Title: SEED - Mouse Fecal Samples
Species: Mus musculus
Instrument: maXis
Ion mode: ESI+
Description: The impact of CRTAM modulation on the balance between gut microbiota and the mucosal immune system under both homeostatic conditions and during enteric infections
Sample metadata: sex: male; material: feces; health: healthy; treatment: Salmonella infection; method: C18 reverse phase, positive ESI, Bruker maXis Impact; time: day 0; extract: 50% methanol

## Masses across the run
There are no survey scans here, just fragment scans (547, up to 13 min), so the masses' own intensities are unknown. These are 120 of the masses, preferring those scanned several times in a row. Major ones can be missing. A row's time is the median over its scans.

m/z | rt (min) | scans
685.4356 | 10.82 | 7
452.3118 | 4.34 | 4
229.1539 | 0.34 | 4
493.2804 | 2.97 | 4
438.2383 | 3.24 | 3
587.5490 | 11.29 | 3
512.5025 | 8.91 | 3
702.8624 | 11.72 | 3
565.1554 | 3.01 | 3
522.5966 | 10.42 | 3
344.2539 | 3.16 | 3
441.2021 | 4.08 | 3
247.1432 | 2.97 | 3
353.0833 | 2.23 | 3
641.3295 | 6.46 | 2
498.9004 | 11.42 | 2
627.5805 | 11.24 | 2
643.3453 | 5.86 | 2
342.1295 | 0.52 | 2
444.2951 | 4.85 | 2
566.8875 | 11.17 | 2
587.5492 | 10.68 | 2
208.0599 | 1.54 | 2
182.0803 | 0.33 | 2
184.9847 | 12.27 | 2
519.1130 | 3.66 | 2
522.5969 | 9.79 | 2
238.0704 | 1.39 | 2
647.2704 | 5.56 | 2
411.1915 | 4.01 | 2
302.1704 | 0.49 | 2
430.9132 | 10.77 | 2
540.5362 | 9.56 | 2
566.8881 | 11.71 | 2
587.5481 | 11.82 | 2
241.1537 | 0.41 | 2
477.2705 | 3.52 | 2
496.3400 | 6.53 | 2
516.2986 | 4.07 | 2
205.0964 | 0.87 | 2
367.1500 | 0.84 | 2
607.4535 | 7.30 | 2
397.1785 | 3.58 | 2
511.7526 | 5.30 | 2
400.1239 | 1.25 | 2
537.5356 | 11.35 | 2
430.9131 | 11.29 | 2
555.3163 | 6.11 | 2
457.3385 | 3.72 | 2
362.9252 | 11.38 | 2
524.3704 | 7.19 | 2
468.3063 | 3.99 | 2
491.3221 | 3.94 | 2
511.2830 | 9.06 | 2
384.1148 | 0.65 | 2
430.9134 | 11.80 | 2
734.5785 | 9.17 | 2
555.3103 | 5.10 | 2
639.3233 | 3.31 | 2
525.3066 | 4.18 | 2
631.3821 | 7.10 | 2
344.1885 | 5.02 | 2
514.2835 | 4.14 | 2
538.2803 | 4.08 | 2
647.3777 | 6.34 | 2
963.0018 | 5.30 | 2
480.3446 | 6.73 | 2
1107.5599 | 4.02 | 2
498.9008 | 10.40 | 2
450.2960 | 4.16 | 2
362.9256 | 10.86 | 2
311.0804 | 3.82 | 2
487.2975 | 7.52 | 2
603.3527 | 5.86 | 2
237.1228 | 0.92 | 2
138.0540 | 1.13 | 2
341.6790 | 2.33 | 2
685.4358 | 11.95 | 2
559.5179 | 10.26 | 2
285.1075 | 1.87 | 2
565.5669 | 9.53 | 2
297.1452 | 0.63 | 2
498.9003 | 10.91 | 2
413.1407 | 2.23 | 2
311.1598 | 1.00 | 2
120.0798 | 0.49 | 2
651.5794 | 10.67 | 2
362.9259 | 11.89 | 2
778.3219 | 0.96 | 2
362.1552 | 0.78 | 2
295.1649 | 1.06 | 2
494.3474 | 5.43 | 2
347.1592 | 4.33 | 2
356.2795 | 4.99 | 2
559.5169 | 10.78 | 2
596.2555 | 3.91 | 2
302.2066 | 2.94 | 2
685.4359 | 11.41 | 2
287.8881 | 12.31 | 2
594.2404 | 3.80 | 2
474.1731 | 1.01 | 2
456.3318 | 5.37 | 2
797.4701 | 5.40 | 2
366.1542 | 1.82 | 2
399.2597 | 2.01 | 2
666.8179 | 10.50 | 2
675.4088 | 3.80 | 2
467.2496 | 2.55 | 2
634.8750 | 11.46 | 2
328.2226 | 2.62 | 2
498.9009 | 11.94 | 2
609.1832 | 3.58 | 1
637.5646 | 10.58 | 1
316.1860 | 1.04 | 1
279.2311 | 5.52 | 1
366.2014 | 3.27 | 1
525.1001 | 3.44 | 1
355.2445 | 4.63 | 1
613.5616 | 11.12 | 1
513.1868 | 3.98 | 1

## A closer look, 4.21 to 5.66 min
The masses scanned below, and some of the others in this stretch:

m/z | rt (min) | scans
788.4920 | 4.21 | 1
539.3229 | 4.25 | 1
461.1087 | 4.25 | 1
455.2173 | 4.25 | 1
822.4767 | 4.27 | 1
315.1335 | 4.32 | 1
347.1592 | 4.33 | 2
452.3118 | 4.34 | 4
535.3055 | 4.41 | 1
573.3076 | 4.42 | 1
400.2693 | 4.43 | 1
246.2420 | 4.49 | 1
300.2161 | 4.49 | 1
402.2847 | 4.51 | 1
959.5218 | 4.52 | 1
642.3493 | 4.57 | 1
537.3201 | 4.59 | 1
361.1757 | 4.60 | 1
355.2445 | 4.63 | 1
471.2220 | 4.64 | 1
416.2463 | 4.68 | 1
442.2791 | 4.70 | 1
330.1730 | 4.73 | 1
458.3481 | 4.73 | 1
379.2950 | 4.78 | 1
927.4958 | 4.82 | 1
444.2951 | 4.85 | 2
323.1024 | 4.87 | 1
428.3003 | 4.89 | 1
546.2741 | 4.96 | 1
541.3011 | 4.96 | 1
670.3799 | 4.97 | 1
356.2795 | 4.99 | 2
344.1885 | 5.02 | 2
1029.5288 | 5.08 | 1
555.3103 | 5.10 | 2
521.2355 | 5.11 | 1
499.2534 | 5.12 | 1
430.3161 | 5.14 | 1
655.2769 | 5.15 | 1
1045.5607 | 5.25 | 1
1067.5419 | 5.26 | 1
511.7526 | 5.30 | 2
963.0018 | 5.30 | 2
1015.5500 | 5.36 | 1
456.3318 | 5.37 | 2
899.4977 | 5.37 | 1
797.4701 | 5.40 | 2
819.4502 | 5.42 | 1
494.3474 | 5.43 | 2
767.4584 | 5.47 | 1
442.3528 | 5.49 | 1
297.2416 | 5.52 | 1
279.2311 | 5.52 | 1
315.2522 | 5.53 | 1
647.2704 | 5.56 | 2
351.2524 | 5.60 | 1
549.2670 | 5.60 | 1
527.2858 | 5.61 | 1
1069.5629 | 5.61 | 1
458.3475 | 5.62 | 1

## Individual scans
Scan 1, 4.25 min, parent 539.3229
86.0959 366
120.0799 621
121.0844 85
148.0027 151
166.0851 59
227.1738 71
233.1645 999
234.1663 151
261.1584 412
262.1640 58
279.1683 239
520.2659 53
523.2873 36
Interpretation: C30H43N4O5+; most likely C30H42N4O5 as [M+H]+. No structure assigned. (p = 0.98). Class: Polypeptides.
Assigned peaks: 86.0959 = C5H12N+; 120.0799 = C8H10N+; 166.0851 = C9H12NO2+; 227.1738 = C12H23N2O2+; 233.1645 = C14H21N2O+; 261.1584 = C15H21N2O2+; 279.1683 = C15H23N2O3+

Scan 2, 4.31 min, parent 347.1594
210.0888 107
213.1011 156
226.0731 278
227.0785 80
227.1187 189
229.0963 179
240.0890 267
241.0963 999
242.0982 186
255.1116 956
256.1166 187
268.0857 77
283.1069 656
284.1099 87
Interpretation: C18H23N2O5+; most likely C18H22N2O5 as [M+H]+. No structure assigned. (p = 0.94).
Assigned peaks: 213.1011 = C13H13N2O+; 226.0731 = C13H10N2O2+•; 229.0963 = C13H13N2O2+; 240.0890 = C14H12N2O2+•; 241.0963 = C14H13N2O2+; 255.1116 = C15H15N2O2+ (loss of C3H8O3); 283.1069 = C16H15N2O3+

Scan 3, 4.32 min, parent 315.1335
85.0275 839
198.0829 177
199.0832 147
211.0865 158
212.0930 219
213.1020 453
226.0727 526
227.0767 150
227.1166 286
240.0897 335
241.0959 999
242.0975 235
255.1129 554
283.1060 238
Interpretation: C17H19N2O4+; most likely C17H18N2O4 as [M+H]+. No structure assigned. (p = 0.88).
Assigned peaks: 85.0275 = C4H5O2+; 199.0832 = C9H13NO4+•; 211.0865 = C13H11N2O+; 212.0930 = C13H12N2O+•; 213.1020 = C13H13N2O+; 226.0727 = C13H10N2O2+•; 227.1166 = C14H15N2O+ (loss of C3H4O3); 241.0959 = C14H13N2O2+ (loss of C3H6O2); 283.1060 = C16H15N2O3+ (loss of CH4O)

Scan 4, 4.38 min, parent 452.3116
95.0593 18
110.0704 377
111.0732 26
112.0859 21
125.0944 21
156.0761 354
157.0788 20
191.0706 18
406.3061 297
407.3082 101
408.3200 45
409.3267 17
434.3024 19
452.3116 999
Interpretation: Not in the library, but it fragments like FA 18:2 amide of histidine offset by +34.0055 = +H2O2. So [M+H]+ of C24H41N3O5. Most simply two hydroxyls across a double bond, position undetermined. The scaffold is a hypothesis.
Assigned peaks: 95.0593 = C5H7N2+; 110.0704 = C5H8N3+; 112.0859 = C5H10N3+; 156.0761 = C6H10N3O2+; 406.3061 = C23H40N3O3+ (loss of CH2O2); 452.3116 = precursor

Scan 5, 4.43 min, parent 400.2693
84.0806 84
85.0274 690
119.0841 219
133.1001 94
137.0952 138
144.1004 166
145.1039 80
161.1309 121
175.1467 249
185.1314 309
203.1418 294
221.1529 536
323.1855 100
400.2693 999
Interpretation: Lipid: CAR 14:2;O2 (C21H37NO6, [M+H]+).
Assigned peaks: 84.0806 = C5H10N+; 85.0274 = C4H5O2+; 119.0841 = C9H11+; 133.1001 = C10H13+; 137.0952 = C9H13O+; 144.1004 = C7H14NO2+; 161.1309 = C12H17+; 175.1467 = C13H19+; 185.1314 = C14H17+; 203.1418 = C14H19O+; 221.1529 = C14H21O2+; 400.2693 = precursor

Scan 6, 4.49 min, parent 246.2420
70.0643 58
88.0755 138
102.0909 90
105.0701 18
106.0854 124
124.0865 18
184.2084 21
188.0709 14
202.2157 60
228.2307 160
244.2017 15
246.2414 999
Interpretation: The ion is C14H32NO2+. (p = 1.00).
Assigned peaks: 202.2157 = C12H28NO+ (loss of C2H4O); 228.2307 = C14H30NO+ (loss of H2O); 246.2414 = precursor

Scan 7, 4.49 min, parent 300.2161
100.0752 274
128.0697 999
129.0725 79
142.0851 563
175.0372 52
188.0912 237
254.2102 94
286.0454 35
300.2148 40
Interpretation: C16H30NO4+; most likely C16H29NO4 as [M+H]+. No structure assigned. (p = 0.97).
Assigned peaks: 100.0752 = C5H10NO+; 128.0697 = C6H10NO2+; 142.0851 = C7H12NO2+; 188.0912 = C8H14NO4+; 254.2102 = C15H28NO2+ (loss of CH2O2); 300.2148 = precursor
Structure candidates for C16H29NO4 [M+H]+, most likely first: 4-(2-ethylhexoxy)-4-oxo-2-pyrrolidin-1-ylbutanoic acid, CCCCC(CC)COC(=O)CC(C(=O)O)N1CCCC1, p=22%; CCCCC(CC)COC(=O)CCN1CCCC1C(=O)O (in silico), p=8%; not listed, p=70%

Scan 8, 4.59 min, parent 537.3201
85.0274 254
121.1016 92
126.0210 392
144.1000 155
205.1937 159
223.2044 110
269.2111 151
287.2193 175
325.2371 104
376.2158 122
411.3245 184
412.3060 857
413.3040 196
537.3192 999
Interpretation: C25H49N2O8S+; most likely C25H48N2O8S as [M+H]+. No structure assigned. (p = 0.92). Class: Fatty Acyls.
Assigned peaks: 85.0274 = C4H5O2+; 126.0210 = C2H8NO3S+; 205.1937 = C15H25+; 223.2044 = C15H27O+; 269.2111 = C16H29O3+; 287.2193 = C16H31O4+; 325.2371 = C19H33O4+; 413.3040 = C24H45O3S+; 537.3192 = precursor
Structure candidates for C25H48N2O8S [M+H]+, most likely first: C[N+](C)(C)CC(CC(=O)[O-])OC(=O)CCCCCCCCCCCCCCC(=O)NCCS(=O)(=O)O (in silico), p=22%; not listed, p=78%

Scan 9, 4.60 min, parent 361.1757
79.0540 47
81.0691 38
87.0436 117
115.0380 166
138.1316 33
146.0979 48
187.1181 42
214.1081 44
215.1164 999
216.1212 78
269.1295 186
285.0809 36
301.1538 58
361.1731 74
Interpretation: Best ion formula, uncertain: C19H25N2O5+. (p = 0.70).
Assigned peaks: 79.0540 = C6H7+; 87.0436 = C4H7O2+; 115.0380 = C5H7O3+; 215.1164 = C13H15N2O+; 301.1538 = C17H21N2O3+ (loss of C2H4O2); 361.1731 = precursor

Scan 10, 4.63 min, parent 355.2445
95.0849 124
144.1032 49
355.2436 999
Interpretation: C18H36NaO5+; most likely C18H36O5 as [M+Na]+. No structure assigned. (p = 0.91). Class: Fatty Acyls. This ion alone may not settle the call.
Assigned peaks: 95.0849 = C7H11+; 355.2436 = precursor

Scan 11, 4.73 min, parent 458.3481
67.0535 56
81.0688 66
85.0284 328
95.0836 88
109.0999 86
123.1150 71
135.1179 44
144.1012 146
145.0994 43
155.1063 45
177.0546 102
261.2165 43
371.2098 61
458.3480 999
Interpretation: acylcarnitine; CAR 18:1;O2; C25H47NO6; [M+H]+.
Assigned peaks: 67.0535 = C5H7+; 81.0688 = C6H9+; 85.0284 = C4H5O2+; 109.0999 = C8H13+; 144.1012 = C7H14NO2+; 145.0994 = C11H13+; 155.1063 = C9H15O2+; 177.0546 = C10H9O3+; 458.3480 = precursor

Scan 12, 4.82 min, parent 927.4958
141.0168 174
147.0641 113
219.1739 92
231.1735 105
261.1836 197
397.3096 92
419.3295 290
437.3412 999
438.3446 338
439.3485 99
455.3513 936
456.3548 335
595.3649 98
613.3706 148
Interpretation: C47H75O18+; most likely C47H74O18 as [M+H]+. No structure assigned. (p = 0.95). Class: Prenol lipids.
Assigned peaks: 141.0168 = C6H5O4+; 147.0641 = C6H11O4+; 219.1739 = C15H23O+; 231.1735 = C16H23O+; 261.1836 = C17H25O2+; 397.3096 = C27H41O2+; 419.3295 = C30H43O+; 437.3412 = C30H45O2+; 455.3513 = C30H47O3+; 595.3649 = C29H55O12+; 613.3706 = C36H53O8+

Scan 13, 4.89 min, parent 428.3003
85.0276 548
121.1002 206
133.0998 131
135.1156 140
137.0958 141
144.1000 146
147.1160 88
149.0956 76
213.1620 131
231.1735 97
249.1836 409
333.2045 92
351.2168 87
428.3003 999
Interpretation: [M+H]+ of CAR 16:2;O2, C23H41NO6 (rule-based lipid annotation).
Assigned peaks: 85.0276 = C4H5O2+; 121.1002 = C9H13+; 133.0998 = C10H13+; 135.1156 = C10H15+; 137.0958 = C9H13O+; 147.1160 = C11H15+; 149.0956 = C10H13O+; 213.1620 = C16H21+; 231.1735 = C16H23O+; 249.1836 = C16H25O2+; 333.2045 = C20H29O4+; 428.3003 = precursor

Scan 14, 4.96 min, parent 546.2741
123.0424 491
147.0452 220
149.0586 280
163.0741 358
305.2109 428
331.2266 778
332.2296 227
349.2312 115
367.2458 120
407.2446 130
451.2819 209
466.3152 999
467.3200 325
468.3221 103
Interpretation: C26H44NO9S+; most likely C26H43NO9S as [M+H]+. No structure assigned. This scan alone may not settle the call. (p = 0.78).
Assigned peaks: 123.0424 = C7H7O2+; 149.0586 = C9H9O2+; 163.0741 = C10H11O2+; 367.2458 = C21H35O5+; 407.2446 = C20H39O6S+; 466.3152 = C26H44NO6+ (loss of SO3)
Structure candidates for C26H43NO9S [M+H]+, most likely first: C[N+](C)(C)CC(CC(=O)[O-])OC(=O)CCCCCCCCCCCCc1cc(O)cc(OS(=O)(=O)O)c1 (in silico), p=16%; not listed, p=84%

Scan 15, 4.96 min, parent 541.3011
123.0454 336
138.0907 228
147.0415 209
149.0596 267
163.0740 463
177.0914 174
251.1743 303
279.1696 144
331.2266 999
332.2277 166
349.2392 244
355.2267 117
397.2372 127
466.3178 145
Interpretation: Small ions: 138.0907 C8H12NO+. Formula: undetermined. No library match.

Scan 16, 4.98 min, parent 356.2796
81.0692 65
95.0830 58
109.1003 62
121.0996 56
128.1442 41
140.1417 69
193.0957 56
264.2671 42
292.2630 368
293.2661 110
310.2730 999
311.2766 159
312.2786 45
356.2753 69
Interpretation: C20H38NO4+; most likely C20H37NO4 as [M+H]+. No structure assigned. (p = 0.90).
Assigned peaks: 81.0692 = C6H9+; 109.1003 = C8H13+; 121.0996 = C9H13+; 140.1417 = C9H18N+; 264.2671 = C18H34N+ (loss of C2H4O4); 292.2630 = C19H34NO+ (loss of CH2O2 + H2O); 310.2730 = C19H36NO2+ (loss of CH2O2); 356.2753 = precursor
Structure candidates for C20H37NO4 [M+H]+, most likely first: NC(CCCCCCCCC=CCCCCCCCC(=O)O)C(=O)O (in silico), p=15%; 18-(carboxymethylamino)octadec-9-enoic acid, O=C(O)CCCCCCCC=CCCCCCCCCNCC(=O)O, p=11%; not listed, p=74%

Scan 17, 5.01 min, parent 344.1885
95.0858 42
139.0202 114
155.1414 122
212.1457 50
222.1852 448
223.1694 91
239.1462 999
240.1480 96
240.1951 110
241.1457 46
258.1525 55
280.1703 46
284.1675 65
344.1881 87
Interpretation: Best ion formula, uncertain: C17H30NO4S+. (p = 0.57).
Assigned peaks: 95.0858 = C7H11+; 139.0202 = C7H7OS+; 155.1414 = C10H19O+; 212.1457 = C12H22NS+; 222.1852 = C14H24NO+; 239.1462 = C14H23OS+; 240.1951 = C14H26NO2+; 280.1703 = C16H26NOS+ (loss of CH2O2 + H2O); 284.1675 = C15H26NO2S+ (loss of C2H4O2); 344.1881 = precursor

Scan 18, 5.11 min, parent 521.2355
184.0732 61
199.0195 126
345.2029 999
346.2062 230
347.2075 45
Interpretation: C25H38NaO10+; most likely C25H38O10 as [M+Na]+. No structure assigned. (p = 0.96).
Assigned peaks: 199.0195 = C6H8NaO6+

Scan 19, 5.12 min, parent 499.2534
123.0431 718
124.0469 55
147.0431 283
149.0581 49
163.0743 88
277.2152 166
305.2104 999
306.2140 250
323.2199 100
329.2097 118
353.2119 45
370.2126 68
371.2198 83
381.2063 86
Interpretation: Appears at about the same time as scan 18, and together they fit one molecule, C25H38O10, as [M+Na]+ there and [M+H]+ here. So this ion is probably C25H39O10+.
Assigned peaks: 123.0431 = C7H7O2+; 147.0431 = C9H7O2+; 149.0581 = C9H9O2+; 163.0743 = C10H11O2+; 277.2152 = C18H29O2+; 305.2104 = C19H29O3+; 323.2199 = C19H31O4+; 329.2097 = C21H29O3+; 371.2198 = C23H31O4+

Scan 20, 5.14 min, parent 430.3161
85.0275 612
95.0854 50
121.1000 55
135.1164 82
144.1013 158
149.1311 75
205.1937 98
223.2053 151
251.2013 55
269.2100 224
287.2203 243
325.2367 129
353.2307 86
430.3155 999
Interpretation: [M+H]+ of CAR 16:1;O2, C23H43NO6 (rule-based lipid annotation).
Assigned peaks: 85.0275 = C4H5O2+; 95.0854 = C7H11+; 121.1000 = C9H13+; 135.1164 = C10H15+; 144.1013 = C7H14NO2+; 149.1311 = C11H17+; 205.1937 = C15H25+; 223.2053 = C15H27O+; 269.2100 = C16H29O3+; 287.2203 = C16H31O4+; 325.2367 = C19H33O4+; 353.2307 = C20H33O5+; 430.3155 = precursor

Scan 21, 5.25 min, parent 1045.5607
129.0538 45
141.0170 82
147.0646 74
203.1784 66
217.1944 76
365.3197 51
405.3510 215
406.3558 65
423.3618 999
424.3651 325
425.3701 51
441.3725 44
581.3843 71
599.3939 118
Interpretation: C52H85O21+; most likely C52H84O21 as [M+H]+. No structure assigned. (p = 0.95).
Assigned peaks: 129.0538 = C6H9O3+; 141.0170 = C6H5O4+; 147.0646 = C6H11O4+; 203.1784 = C15H23+; 217.1944 = C16H25+; 365.3197 = C27H41+; 405.3510 = C30H45+; 423.3618 = C30H47O+; 441.3725 = C30H49O2+; 581.3843 = C29H57O11+
Structure candidates for C52H84O21 [M+H]+, most likely first: CC1OC(OC2C(OC3C(OC4CCC5(C)C(CCC6(C)C5CC=C5C7CC(C)(C)CC(OC8OCC(O)C(O)C8O)C7(C)CCC56C)C4(C)CO)OC(C(=O)O)C(O)C3O)OCC(O)C2O)C(O)C(O)C1O, p=18%; not listed, p=82%

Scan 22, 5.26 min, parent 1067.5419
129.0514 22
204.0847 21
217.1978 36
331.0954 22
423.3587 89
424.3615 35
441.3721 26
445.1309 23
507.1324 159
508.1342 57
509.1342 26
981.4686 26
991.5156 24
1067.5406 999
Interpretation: Comes out with scan 21, and together they fit one molecule, C52H84O21, as [M+H]+ there and [M+Na]+ here. The ion is then C52H84NaO21+.
Assigned peaks: 129.0514 = C4H10NaO3+; 331.0954 = C21H15O4+; 441.3721 = C30H49O2+; 1067.5406 = precursor

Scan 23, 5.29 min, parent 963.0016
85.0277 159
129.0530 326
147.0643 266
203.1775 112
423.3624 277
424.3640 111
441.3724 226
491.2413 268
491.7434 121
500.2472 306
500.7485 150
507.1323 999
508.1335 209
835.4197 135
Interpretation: Small ions: 85.0277 C4H5O2+. Formula: undetermined. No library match.

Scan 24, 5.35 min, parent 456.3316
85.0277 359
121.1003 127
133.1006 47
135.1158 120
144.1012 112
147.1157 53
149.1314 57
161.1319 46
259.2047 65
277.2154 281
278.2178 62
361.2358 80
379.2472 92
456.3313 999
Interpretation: Lipid: CAR 18:2;O2 (C25H45NO6, [M+H]+).
Assigned peaks: 85.0277 = C4H5O2+; 121.1003 = C9H13+; 133.1006 = C10H13+; 135.1158 = C10H15+; 144.1012 = C7H14NO2+; 147.1157 = C11H15+; 149.1314 = C11H17+; 161.1319 = C12H17+; 277.2154 = C18H29O2+; 361.2358 = C22H33O4+; 379.2472 = C22H35O5+; 456.3313 = precursor

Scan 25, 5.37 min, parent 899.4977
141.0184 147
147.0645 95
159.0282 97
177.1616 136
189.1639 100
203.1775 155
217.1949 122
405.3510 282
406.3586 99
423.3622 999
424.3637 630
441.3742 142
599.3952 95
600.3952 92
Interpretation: C46H75O17+; most likely C46H74O17 as [M+H]+. No structure assigned. (p = 0.75).
Assigned peaks: 141.0184 = C6H5O4+; 147.0645 = C6H11O4+; 159.0282 = C6H7O5+; 203.1775 = C15H23+; 217.1949 = C16H25+; 405.3510 = C30H45+; 423.3622 = C30H47O+; 599.3952 = C29H59O12+
Structure candidates for C46H74O17 [M+H]+, most likely first: CC1(C)CC(O)C2(C)CCC3(C)C(=CCC4C5(C)CCC(OC6OC(C(=O)O)C(O)C(O)C6OC6OCC(O)C(O)C6OC6OCC(O)C(O)C6O)C(C)(CO)C5CCC43C)C2C1, p=25%; not listed, p=75%

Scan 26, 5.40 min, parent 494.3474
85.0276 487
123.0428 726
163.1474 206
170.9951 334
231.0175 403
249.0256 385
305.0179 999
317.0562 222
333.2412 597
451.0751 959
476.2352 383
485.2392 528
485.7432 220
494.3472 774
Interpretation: [M+H]+ of CAR 21:4;O2, C28H47NO6 (rule-based lipid annotation).
Assigned peaks: 85.0276 = C4H5O2+; 123.0428 = C7H7O2+; 163.1474 = C12H19+; 333.2412 = C21H33O3+; 494.3472 = precursor

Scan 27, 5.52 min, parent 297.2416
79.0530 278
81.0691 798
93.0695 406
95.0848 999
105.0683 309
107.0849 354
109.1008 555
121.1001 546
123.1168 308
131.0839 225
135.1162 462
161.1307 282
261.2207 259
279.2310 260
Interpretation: The ion is C18H33O3+. (p = 1.00).
Assigned peaks: 79.0530 = C6H7+; 81.0691 = C6H9+; 93.0695 = C7H9+; 95.0848 = C7H11+; 105.0683 = C8H9+; 107.0849 = C8H11+; 109.1008 = C8H13+; 121.1001 = C9H13+; 123.1168 = C9H15+; 131.0839 = C10H11+; 135.1162 = C10H15+; 161.1307 = C12H17+; 261.2207 = C18H29O+ (loss of 2 H2O); 279.2310 = C18H31O2+ (loss of H2O)

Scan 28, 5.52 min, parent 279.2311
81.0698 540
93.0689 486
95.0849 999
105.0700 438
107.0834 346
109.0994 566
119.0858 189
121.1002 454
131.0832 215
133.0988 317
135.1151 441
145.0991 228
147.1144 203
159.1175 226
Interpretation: The ion is C18H31O2+. This scan alone may not settle the call. (p = 0.98).
Assigned peaks: 81.0698 = C6H9+; 93.0689 = C7H9+; 95.0849 = C7H11+; 105.0700 = C8H9+; 119.0858 = C9H11+; 121.1002 = C9H13+; 135.1151 = C10H15+

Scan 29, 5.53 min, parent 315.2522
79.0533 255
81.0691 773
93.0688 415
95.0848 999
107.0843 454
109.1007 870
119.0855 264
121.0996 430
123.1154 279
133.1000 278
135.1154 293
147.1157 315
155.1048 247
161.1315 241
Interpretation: C18H35O4+; most likely C18H34O4 as [M+H]+. No structure assigned. (p = 0.86).
Assigned peaks: 79.0533 = C6H7+; 81.0691 = C6H9+; 93.0688 = C7H9+; 95.0848 = C7H11+; 107.0843 = C8H11+; 109.1007 = C8H13+; 119.0855 = C9H11+; 121.0996 = C9H13+; 123.1154 = C9H15+; 133.1000 = C10H13+; 135.1154 = C10H15+; 147.1157 = C11H15+; 155.1048 = C9H15O2+; 161.1315 = C12H17+
Structure candidates for C18H34O4 [M+H]+, most likely first: 18-hydroxy-(9,10)-epoxy-octadecanoate, O=C(O)CCCCCCCC1OC1CCCCCCCCO, p=11%; not listed, p=89%

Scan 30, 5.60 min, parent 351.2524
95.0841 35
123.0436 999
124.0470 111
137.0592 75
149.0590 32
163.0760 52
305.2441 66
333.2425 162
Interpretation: Best ion formula, uncertain: C21H35O4+. This ion alone may not settle the call. (p = 0.82).
Assigned peaks: 123.0436 = C7H7O2+; 137.0592 = C8H9O2+; 305.2441 = C20H33O2+ (loss of CH2O2)

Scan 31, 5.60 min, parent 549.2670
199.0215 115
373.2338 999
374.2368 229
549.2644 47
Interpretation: C27H42NaO10+; most likely C27H42O10 as [M+Na]+. No structure assigned. (p = 0.99). Class: Steroids and steroid derivatives.
Assigned peaks: 199.0215 = C8H7O6+; 373.2338 = C21H34NaO4+; 549.2644 = precursor

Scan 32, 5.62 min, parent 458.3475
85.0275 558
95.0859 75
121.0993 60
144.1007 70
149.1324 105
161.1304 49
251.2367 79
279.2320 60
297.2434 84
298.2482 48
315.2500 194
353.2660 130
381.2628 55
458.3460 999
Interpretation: [M+H]+ of CAR 18:1;O2, C25H47NO6 (rule-based lipid annotation).
Assigned peaks: 85.0275 = C4H5O2+; 95.0859 = C7H11+; 144.1007 = C7H14NO2+; 149.1324 = C11H17+; 251.2367 = C17H31O+; 315.2500 = C18H35O4+; 353.2660 = C21H37O4+; 381.2628 = C22H37O5+; 458.3460 = precursor

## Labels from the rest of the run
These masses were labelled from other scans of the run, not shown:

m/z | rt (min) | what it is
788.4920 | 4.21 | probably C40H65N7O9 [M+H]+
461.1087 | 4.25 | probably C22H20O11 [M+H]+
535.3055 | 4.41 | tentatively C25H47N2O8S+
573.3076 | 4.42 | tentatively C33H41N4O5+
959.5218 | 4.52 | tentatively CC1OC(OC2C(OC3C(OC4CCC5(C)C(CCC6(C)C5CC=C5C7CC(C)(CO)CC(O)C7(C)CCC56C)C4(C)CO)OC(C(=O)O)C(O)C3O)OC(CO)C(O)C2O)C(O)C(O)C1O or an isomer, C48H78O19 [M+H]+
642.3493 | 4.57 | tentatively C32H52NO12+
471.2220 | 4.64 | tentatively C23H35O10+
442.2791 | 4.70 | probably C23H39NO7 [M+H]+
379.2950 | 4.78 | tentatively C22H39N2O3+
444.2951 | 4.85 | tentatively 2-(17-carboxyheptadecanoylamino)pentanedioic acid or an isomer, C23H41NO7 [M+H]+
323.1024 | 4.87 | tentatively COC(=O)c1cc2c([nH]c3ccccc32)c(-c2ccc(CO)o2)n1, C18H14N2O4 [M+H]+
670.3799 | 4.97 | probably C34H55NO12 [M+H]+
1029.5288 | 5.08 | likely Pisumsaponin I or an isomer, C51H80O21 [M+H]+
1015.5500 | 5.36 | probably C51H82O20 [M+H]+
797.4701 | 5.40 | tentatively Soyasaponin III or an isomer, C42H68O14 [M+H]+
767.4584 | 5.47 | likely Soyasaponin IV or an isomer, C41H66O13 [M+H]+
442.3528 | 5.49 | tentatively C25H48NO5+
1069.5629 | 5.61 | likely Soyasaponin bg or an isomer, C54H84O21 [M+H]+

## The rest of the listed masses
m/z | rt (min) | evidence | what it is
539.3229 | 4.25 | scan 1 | probably C30H42N4O5 [M+H]+
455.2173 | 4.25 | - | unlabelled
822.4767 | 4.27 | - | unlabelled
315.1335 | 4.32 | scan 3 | probably C17H18N2O4 [M+H]+
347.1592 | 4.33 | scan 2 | probably C18H22N2O5 [M+H]+
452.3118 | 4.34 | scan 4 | probably C24H41N3O5 [M+H]+
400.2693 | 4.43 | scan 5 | CAR 14:2;O2, C21H37NO6 [M+H]+
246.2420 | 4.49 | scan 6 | C14H32NO2+
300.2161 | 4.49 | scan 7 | probably C16H29NO4 [M+H]+
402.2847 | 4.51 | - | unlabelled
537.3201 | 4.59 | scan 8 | probably C25H48N2O8S [M+H]+
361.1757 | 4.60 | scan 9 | tentatively C19H25N2O5+
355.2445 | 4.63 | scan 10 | probably C18H36O5 [M+Na]+
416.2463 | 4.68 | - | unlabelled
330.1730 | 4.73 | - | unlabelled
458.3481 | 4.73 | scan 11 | CAR 18:1;O2, C25H47NO6 [M+H]+
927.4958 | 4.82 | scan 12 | probably C47H74O18 [M+H]+
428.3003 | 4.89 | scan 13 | CAR 16:2;O2, C23H41NO6 [M+H]+
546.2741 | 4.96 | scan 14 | probably C26H43NO9S [M+H]+
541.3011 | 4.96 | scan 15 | unlabelled
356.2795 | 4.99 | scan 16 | probably C20H37NO4 [M+H]+
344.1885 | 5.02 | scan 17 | tentatively C17H30NO4S+
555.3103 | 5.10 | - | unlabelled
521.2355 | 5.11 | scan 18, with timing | probably [M+Na]+ of the molecule that gives 499.2534 (C25H38O10)
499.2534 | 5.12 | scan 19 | probably C25H38O10 [M+H]+
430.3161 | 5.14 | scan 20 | CAR 16:1;O2, C23H43NO6 [M+H]+
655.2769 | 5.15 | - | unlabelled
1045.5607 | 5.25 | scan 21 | probably C52H84O21 [M+H]+
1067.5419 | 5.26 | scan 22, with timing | probably [M+Na]+ of the molecule that gives 1045.5607 (C52H84O21)
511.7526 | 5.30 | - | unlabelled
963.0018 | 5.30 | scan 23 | unlabelled
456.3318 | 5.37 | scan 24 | CAR 18:2;O2, C25H45NO6 [M+H]+
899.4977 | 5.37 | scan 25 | probably C46H74O17 [M+H]+
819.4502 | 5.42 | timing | probably [M+Na]+ of the molecule that gives 797.4701 (tentatively Soyasaponin III or an isomer)
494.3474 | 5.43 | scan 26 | CAR 21:4;O2, C28H47NO6 [M+H]+
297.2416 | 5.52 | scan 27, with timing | probably [M+H-H2O]+ of the molecule that gives 315.2522 (C18H34O4)
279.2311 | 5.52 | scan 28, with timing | probably [M+H-2H2O]+ of the molecule that gives 315.2522 (C18H34O4)
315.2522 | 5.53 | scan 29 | probably C18H34O4 [M+H]+
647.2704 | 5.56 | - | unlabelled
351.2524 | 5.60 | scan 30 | tentatively C21H35O4+
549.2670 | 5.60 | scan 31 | probably C27H42O10 [M+Na]+
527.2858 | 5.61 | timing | probably [M+H]+ of the molecule that gives 549.2670 (C27H42O10)
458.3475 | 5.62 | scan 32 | CAR 18:1;O2, C25H47NO6 [M+H]+

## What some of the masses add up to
- At 5.12 min, 2 masses probably come from one molecule, C25H38O10: 499.2534 [M+H]+ and 521.2355 [M+Na]+.
- At 5.25 min, 2 masses probably come from one molecule, C52H84O21: 1045.5607 [M+H]+ and 1067.5419 [M+Na]+.
- At 5.40 min, 2 masses probably come from one molecule, tentatively Soyasaponin III or an isomer (C42H68O14): 797.4701 [M+H]+ and 819.4502 [M+Na]+.
- At 5.53 min, 3 masses probably come from one molecule, C18H34O4: 315.2522 [M+H]+, 297.2416 [M+H-H2O]+ and 279.2311 [M+H-2H2O]+.
- At 5.60 min, 2 masses probably come from one molecule, C27H42O10: 549.2670 [M+Na]+ and 527.2858 [M+H]+.